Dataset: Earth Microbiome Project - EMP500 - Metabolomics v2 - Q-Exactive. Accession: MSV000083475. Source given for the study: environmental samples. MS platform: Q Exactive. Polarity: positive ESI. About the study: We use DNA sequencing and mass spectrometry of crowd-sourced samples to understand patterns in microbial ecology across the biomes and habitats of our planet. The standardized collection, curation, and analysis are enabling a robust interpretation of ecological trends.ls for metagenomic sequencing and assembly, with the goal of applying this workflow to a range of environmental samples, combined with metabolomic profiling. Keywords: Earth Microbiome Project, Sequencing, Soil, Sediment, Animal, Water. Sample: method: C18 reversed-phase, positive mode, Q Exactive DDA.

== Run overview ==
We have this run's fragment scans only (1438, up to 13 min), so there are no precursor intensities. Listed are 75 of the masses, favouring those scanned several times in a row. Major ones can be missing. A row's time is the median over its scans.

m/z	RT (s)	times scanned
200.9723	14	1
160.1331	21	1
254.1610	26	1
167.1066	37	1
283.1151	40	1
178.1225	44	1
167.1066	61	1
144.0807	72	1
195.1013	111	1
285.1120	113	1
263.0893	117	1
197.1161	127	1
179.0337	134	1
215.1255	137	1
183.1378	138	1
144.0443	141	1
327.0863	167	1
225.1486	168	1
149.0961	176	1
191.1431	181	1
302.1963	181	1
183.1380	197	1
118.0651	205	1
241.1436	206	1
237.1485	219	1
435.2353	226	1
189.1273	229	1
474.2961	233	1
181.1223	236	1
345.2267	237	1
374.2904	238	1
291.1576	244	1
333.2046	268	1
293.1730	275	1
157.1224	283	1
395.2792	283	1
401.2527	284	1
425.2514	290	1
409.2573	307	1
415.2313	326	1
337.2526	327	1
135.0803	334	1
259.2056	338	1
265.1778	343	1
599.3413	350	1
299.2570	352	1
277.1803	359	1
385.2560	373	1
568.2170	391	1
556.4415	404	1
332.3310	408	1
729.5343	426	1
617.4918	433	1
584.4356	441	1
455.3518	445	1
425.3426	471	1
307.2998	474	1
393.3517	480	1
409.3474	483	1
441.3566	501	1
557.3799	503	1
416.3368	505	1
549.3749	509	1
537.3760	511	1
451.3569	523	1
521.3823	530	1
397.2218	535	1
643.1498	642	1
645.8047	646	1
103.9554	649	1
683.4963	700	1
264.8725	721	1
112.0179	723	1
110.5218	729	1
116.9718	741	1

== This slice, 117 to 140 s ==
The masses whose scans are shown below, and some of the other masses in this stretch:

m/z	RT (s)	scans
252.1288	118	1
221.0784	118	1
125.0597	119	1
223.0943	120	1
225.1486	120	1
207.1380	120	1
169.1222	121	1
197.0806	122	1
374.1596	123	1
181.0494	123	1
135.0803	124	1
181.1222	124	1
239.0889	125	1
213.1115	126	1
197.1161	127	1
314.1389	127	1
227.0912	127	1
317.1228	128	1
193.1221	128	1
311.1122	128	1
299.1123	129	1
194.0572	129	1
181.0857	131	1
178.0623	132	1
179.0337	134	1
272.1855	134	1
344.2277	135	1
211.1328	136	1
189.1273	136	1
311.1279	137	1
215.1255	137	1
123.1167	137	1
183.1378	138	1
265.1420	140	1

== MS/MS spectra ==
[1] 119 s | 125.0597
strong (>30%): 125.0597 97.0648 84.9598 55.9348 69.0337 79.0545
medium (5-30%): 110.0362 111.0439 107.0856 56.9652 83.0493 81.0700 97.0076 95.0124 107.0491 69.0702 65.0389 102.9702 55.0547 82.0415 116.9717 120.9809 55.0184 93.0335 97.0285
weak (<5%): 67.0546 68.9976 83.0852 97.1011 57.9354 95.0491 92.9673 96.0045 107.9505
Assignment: Ion formula C7H9O2+; adduct and structure open. Class: Phenols. Possibly formed in the source.
Peaks:
  55.0184 C3H3O+ loss of C4H6O
  55.0547 C4H7+ loss of C3H2O2
  65.0389 C5H5+ loss of C2H4O2
  67.0546 C5H7+ loss of C2H2O2
  68.9976 C3HO2+ loss of C4H8
  69.0337 C4H5O+ loss of C3H4O
  69.0702 C5H9+ loss of C2O2
  79.0545 C6H7+ loss of CH2O2
  81.0700 C6H9+ loss of CO2
  83.0493 C5H7O+ loss of C2H2O
  93.0335 C6H5O+ loss of CH4O
  95.0124 C5H3O2+ loss of C2H6
  95.0491 C6H7O+ loss of CH2O
  97.0285 C5H5O2+ loss of C2H4
  97.0648 C6H9O+ loss of CO
  107.0491 C7H7O+ loss of H2O
  110.0362 C6H6O2+•
  111.0439 C6H7O2+ loss of CH2
  125.0597 C7H9O2+ precursor

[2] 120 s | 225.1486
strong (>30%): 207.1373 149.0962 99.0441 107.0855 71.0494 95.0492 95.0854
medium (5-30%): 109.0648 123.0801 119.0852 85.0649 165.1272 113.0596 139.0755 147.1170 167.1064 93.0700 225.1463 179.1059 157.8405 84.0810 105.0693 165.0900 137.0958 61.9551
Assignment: Formula only (level 4): ion C13H21O3+; adduct uncertain.
Peaks:
  71.0494 C4H7O+
  85.0649 C5H9O+
  93.0700 C7H9+
  95.0492 C6H7O+
  95.0854 C7H11+
  99.0441 C5H7O2+
  105.0693 C8H9+
  107.0855 C8H11+
  109.0648 C7H9O+
  113.0596 C6H9O2+
  119.0852 C9H11+
  123.0801 C8H11O+
  137.0958 C9H13O+ loss of C4H8O2
  139.0755 C8H11O2+ loss of C5H10O
  147.1170 C11H15+ loss of C2H6O3
  149.0962 C10H13O+ loss of C3H8O2
  165.0900 C10H13O2+ loss of C3H8O
  165.1272 C11H17O+ loss of C2H4O2
  167.1064 C10H15O2+ loss of C3H6O
  179.1059 C11H15O2+ loss of C2H6O
  207.1373 C13H19O2+ loss of H2O
  225.1463 C13H21O3+ precursor

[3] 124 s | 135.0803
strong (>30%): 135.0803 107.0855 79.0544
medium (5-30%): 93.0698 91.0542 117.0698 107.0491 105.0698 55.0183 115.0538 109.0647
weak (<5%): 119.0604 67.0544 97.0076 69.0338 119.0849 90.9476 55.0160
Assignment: Ion formula C9H11O+; adduct and structure open.
Peaks:
  55.0183 C3H3O+ loss of C6H8
  67.0544 C5H7+ loss of C4H4O
  69.0338 C4H5O+ loss of C5H6
  79.0544 C6H7+ loss of C3H4O
  91.0542 C7H7+ loss of C2H4O
  93.0698 C7H9+ loss of C2H2O
  105.0698 C8H9+ loss of CH2O
  107.0491 C7H7O+ loss of C2H4
  107.0855 C8H11+ loss of CO
  109.0647 C7H9O+ loss of C2H2
  117.0698 C9H9+ loss of H2O
  135.0803 C9H11O+ precursor

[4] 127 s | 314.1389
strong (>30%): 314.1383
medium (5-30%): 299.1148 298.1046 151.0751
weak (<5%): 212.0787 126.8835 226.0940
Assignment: Ion formula C18H20NO4+; adduct and structure open. A better scan would help confirm this.
Peaks:
  151.0751 C9H11O2+
  299.1148 C17H17NO4+•
  314.1383 C18H20NO4+ precursor

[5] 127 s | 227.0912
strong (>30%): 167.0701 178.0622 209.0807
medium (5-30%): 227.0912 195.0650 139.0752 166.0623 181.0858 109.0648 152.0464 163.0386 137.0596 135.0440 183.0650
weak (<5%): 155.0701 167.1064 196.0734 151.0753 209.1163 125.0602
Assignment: Ion formula C11H15O5+; adduct and structure open.
Peaks:
  109.0648 C7H9O+
  135.0440 C8H7O2+ loss of C3H8O3
  137.0596 C8H9O2+ loss of C3H6O3
  139.0752 C8H11O2+ loss of C3H4O3
  155.0701 C8H11O3+ loss of C3H4O2
  163.0386 C9H7O3+
  166.0623 C9H10O3+•
  167.0701 C9H11O3+ loss of C2H4O2
  178.0622 C10H10O3+•
  181.0858 C10H13O3+ loss of CH2O2
  183.0650 C9H11O4+ loss of C2H4O
  195.0650 C10H11O4+ loss of CH4O
  209.0807 C11H13O4+ loss of H2O
  227.0912 C11H15O5+ precursor

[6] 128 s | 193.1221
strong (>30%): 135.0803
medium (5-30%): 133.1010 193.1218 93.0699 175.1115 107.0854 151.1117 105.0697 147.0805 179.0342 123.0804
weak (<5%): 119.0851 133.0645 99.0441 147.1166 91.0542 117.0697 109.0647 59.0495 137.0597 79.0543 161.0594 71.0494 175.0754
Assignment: Ion formula C12H17O2+; adduct and structure open.
Peaks:
  91.0542 C7H7+
  93.0699 C7H9+
  99.0441 C5H7O2+ loss of C7H10
  105.0697 C8H9+ loss of C4H8O2
  107.0854 C8H11+ loss of C4H6O2
  109.0647 C7H9O+ loss of C5H8O
  117.0697 C9H9+ loss of C3H8O2
  119.0851 C9H11+ loss of C3H6O2
  123.0804 C8H11O+ loss of C4H6O
  133.0645 C9H9O+ loss of C3H8O
  133.1010 C10H13+ loss of C2H4O2
  135.0803 C9H11O+ loss of C3H6O
  147.0805 C10H11O+ loss of C2H6O
  147.1166 C11H15+ loss of CH2O2
  151.1117 C10H15O+ loss of C2H2O
  175.1115 C12H15O+ loss of H2O
  193.1218 C12H17O2+ precursor

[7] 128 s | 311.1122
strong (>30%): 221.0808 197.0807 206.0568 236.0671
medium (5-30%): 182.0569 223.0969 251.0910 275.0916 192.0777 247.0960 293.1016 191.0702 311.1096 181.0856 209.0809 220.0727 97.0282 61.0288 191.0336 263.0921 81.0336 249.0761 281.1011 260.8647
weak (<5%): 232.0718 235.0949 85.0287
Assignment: Ion formula C15H19O7+; adduct and structure open.
Peaks:
  61.0288 C2H5O2+
  81.0336 C5H5O+
  97.0282 C5H5O2+
  181.0856 C10H13O3+
  182.0569 C9H10O4+•
  191.0336 C10H7O4+
  191.0702 C11H11O3+
  192.0777 C11H12O3+•
  197.0807 C10H13O4+
  206.0568 C11H10O4+•
  209.0809 C11H13O4+
  220.0727 C12H12O4+•
  221.0808 C12H13O4+ loss of C3H6O3
  223.0969 C12H15O4+ loss of C3H4O3
  236.0671 C12H12O5+•
  247.0960 C14H15O4+ loss of CH2O2 + H2O
  249.0761 C13H13O5+ loss of C2H6O2
  251.0910 C13H15O5+ loss of C2H4O2
  263.0921 C14H15O5+ loss of CH4O2
  275.0916 C15H15O5+ loss of 2 H2O
  281.1011 C14H17O6+ loss of CH2O
  293.1016 C15H17O6+ loss of H2O
  311.1096 C15H19O7+ precursor

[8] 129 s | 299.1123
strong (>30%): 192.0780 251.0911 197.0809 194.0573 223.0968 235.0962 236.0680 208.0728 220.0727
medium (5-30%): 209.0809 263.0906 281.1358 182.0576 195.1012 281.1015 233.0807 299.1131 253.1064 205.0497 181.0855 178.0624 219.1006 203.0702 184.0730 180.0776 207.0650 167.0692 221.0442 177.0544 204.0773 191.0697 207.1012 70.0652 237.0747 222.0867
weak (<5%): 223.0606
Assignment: Ion formula C14H19O7+; adduct and structure open.
Peaks:
  167.0692 C9H11O3+
  177.0544 C10H9O3+
  181.0855 C10H13O3+
  182.0576 C9H10O4+•
  191.0697 C11H11O3+
  192.0780 C11H12O3+•
  194.0573 C10H10O4+•
  195.1012 C11H15O3+
  197.0809 C10H13O4+
  203.0702 C12H11O3+
  205.0497 C11H9O4+
  207.0650 C11H11O4+ loss of C3H8O3
  207.1012 C12H15O3+ loss of C2H4O4
  208.0728 C11H12O4+•
  209.0809 C11H13O4+ loss of C3H6O3
  219.1006 C13H15O3+ loss of CH4O4
  220.0727 C12H12O4+•
  221.0442 C11H9O5+
  223.0606 C11H11O5+ loss of C3H8O2
  223.0968 C12H15O4+ loss of C2H4O3
  233.0807 C13H13O4+
  235.0962 C13H15O4+ loss of CH2O2 + H2O
  236.0680 C12H12O5+•
  237.0747 C12H13O5+ loss of C2H6O2
  251.0911 C13H15O5+ loss of CH4O2
  253.1064 C13H17O5+ loss of CH2O2
  263.0906 C14H15O5+ loss of 2 H2O
  281.1015 C14H17O6+ loss of H2O
  299.1131 C14H19O7+ precursor

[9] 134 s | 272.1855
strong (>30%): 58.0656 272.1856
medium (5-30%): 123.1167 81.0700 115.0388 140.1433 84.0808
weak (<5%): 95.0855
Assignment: C14H26NO4+; most likely C14H25NO4 as [M+H]+. No structure assigned. Class: Fatty Acyls.
Chance of each structure for C14H25NO4 [M+H]+:
  25% COC(=O)CCC(=O)OC1CC(C)(C)NC(C)(C)C1
  23% CC1(C)CC(OC(=O)CCCC(=O)O)CC(C)(C)N1
  4% CC(CC(=O)OC1CC(C)(C)NC(C)(C)C1)C(=O)O
  48% none of these
Peaks:
  58.0656 C3H8N+
  81.0700 C6H9+
  84.0808 C5H10N+
  115.0388 C5H7O3+
  123.1167 C9H15+
  140.1433 C9H18N+
  272.1856 C14H26NO4+ precursor

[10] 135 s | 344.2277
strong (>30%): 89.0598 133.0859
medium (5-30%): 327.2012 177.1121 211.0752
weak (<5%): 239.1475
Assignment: Best structure, with high confidence: heptaethylene glycol, OCCOCCOCCOCCOCCOCCOCCO (C14H30O8, [M+NH4]+). Class: Organooxygen compounds.
Chance of each structure for C14H30O8 [M+NH4]+:
  96% heptaethylene glycol, OCCOCCOCCOCCOCCOCCOCCO
  4% none of these
Peaks:
  89.0598 C4H9O2+ (*CCOCCO)
  133.0859 C6H13O3+ (*CCOCCOCCO)
  177.1121 C8H17O4+ (*CCOCCOCCOCCO)
  327.2012 C14H31O8+ loss of NH3

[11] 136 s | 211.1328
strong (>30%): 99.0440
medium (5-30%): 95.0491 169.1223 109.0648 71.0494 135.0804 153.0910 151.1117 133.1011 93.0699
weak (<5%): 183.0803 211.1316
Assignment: Ion formula C12H19O3+; adduct and structure open.
Peaks:
  71.0494 C4H7O+
  93.0699 C7H9+
  95.0491 C6H7O+
  99.0440 C5H7O2+
  109.0648 C7H9O+
  133.1011 C10H13+ loss of C2H6O3
  135.0804 C9H11O+ loss of C3H8O2
  151.1117 C10H15O+ loss of C2H4O2
  153.0910 C9H13O2+ loss of C3H6O
  169.1223 C10H17O2+ loss of C2H2O
  211.1316 C12H19O3+ precursor

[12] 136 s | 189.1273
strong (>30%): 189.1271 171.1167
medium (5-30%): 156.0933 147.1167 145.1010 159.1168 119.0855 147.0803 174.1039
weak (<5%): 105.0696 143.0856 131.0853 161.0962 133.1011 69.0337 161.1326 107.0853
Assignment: Ion formula C13H17O+; adduct and structure open.
Peaks:
  69.0337 C4H5O+
  105.0696 C8H9+ loss of C5H8O
  119.0855 C9H11+ loss of C4H6O
  131.0853 C10H11+ loss of C3H6O
  133.1011 C10H13+ loss of C3H4O
  143.0856 C11H11+ loss of C2H6O
  145.1010 C11H13+ loss of C2H4O
  147.0803 C10H11O+ loss of C3H6
  147.1167 C11H15+ loss of C2H2O
  156.0933 C12H12+•
  159.1168 C12H15+ loss of CH2O
  161.0962 C11H13O+ loss of C2H4
  171.1167 C13H15+ loss of H2O
  174.1039 C12H14O+•
  189.1271 C13H17O+ precursor

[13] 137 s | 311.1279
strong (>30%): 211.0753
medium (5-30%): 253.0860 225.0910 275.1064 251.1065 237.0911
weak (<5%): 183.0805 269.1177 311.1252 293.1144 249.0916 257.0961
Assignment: Ion formula C19H19O4+; adduct and structure open.
Peaks:
  183.0805 C13H11O+
  211.0753 C14H11O2+
  225.0910 C15H13O2+ loss of C4H6O2
  237.0911 C16H13O2+ loss of C3H6O2
  251.1065 C17H15O2+ loss of C2H4O2
  253.0860 C16H13O3+ loss of C3H6O
  269.1177 C17H17O3+ loss of C2H2O
  275.1064 C19H15O2+ loss of 2 H2O
  311.1252 C19H19O4+ precursor

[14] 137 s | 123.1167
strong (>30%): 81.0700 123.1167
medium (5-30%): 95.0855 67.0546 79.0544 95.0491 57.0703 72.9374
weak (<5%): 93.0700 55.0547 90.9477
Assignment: Ion formula C9H15+; adduct and structure open.
Peaks:
  57.0703 C4H9+ loss of C5H6
  67.0546 C5H7+ loss of C4H8
  79.0544 C6H7+ loss of C3H8
  81.0700 C6H9+ loss of C3H6
  95.0855 C7H11+ loss of C2H4
  123.1167 C9H15+ precursor

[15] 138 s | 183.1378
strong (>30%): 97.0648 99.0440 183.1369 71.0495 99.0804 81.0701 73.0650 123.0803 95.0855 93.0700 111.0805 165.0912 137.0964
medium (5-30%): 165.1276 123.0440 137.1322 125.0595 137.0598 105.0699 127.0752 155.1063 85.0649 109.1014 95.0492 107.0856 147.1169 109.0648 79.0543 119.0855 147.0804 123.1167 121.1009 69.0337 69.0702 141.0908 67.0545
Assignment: Ion formula C11H19O2+; adduct and structure open.
Peaks:
  67.0545 C5H7+
  69.0337 C4H5O+
  69.0702 C5H9+
  71.0495 C4H7O+
  73.0650 C4H9O+
  79.0543 C6H7+
  81.0701 C6H9+
  85.0649 C5H9O+ loss of C6H10O
  93.0700 C7H9+ loss of C4H10O2
  95.0492 C6H7O+ loss of C5H12O
  95.0855 C7H11+ loss of C4H8O2
  97.0648 C6H9O+ loss of C5H10O
  99.0440 C5H7O2+ loss of C6H12
  99.0804 C6H11O+ loss of C5H8O
  105.0699 C8H9+
  107.0856 C8H11+ loss of C3H8O2
  109.0648 C7H9O+ loss of C4H10O
  109.1014 C8H13+ loss of C3H6O2
  111.0805 C7H11O+ loss of C4H8O
  119.0855 C9H11+
  123.0803 C8H11O+ loss of C3H8O
  123.1167 C9H15+ loss of C2H4O2
  125.0595 C7H9O2+ loss of C4H10
  127.0752 C7H11O2+ loss of C4H8
  137.0964 C9H13O+ loss of C2H6O
  137.1322 C10H17+ loss of CH2O2
  141.0908 C8H13O2+ loss of C3H6
  147.1169 C11H15+ loss of 2 H2O
  155.1063 C9H15O2+ loss of C2H4
  165.1276 C11H17O+ loss of H2O
  183.1369 C11H19O2+ precursor

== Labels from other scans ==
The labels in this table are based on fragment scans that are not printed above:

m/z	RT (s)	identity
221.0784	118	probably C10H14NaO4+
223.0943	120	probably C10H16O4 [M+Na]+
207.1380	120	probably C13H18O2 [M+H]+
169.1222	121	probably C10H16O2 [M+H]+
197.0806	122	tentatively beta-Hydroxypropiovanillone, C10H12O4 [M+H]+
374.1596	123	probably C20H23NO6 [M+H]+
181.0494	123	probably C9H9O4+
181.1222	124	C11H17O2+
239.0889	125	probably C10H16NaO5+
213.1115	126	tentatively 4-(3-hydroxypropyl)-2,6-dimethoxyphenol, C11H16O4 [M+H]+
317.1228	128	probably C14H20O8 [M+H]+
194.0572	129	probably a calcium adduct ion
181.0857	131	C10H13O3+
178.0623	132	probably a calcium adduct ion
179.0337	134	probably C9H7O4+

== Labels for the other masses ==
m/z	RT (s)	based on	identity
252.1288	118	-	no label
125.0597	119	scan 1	C7H9O2+
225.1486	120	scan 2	C13H21O3+
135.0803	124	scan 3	C9H11O+
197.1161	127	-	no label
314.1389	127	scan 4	probably C18H20NO4+
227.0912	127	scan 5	C11H15O5+
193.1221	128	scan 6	C12H17O2+
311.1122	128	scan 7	C15H19O7+
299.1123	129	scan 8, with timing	probably [M+H-H2O]+ of the molecule that gives 317.1228 (C14H20O8)
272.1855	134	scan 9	probably C14H25NO4 [M+H]+
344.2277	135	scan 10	heptaethylene glycol, C14H30O8 [M+NH4]+, usually a lab contaminant
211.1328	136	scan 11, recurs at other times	C12H19O3+ (perhaps background, or a peak's tail)
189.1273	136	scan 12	C13H17O+
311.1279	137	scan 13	C19H19O4+
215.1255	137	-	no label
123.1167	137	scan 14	C9H15+
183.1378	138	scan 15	C11H19O2+
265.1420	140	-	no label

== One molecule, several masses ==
- At 128 s, 2 masses probably come from one molecule, C14H20O8: 317.1228 [M+H]+ and 299.1123 [M+H-H2O]+.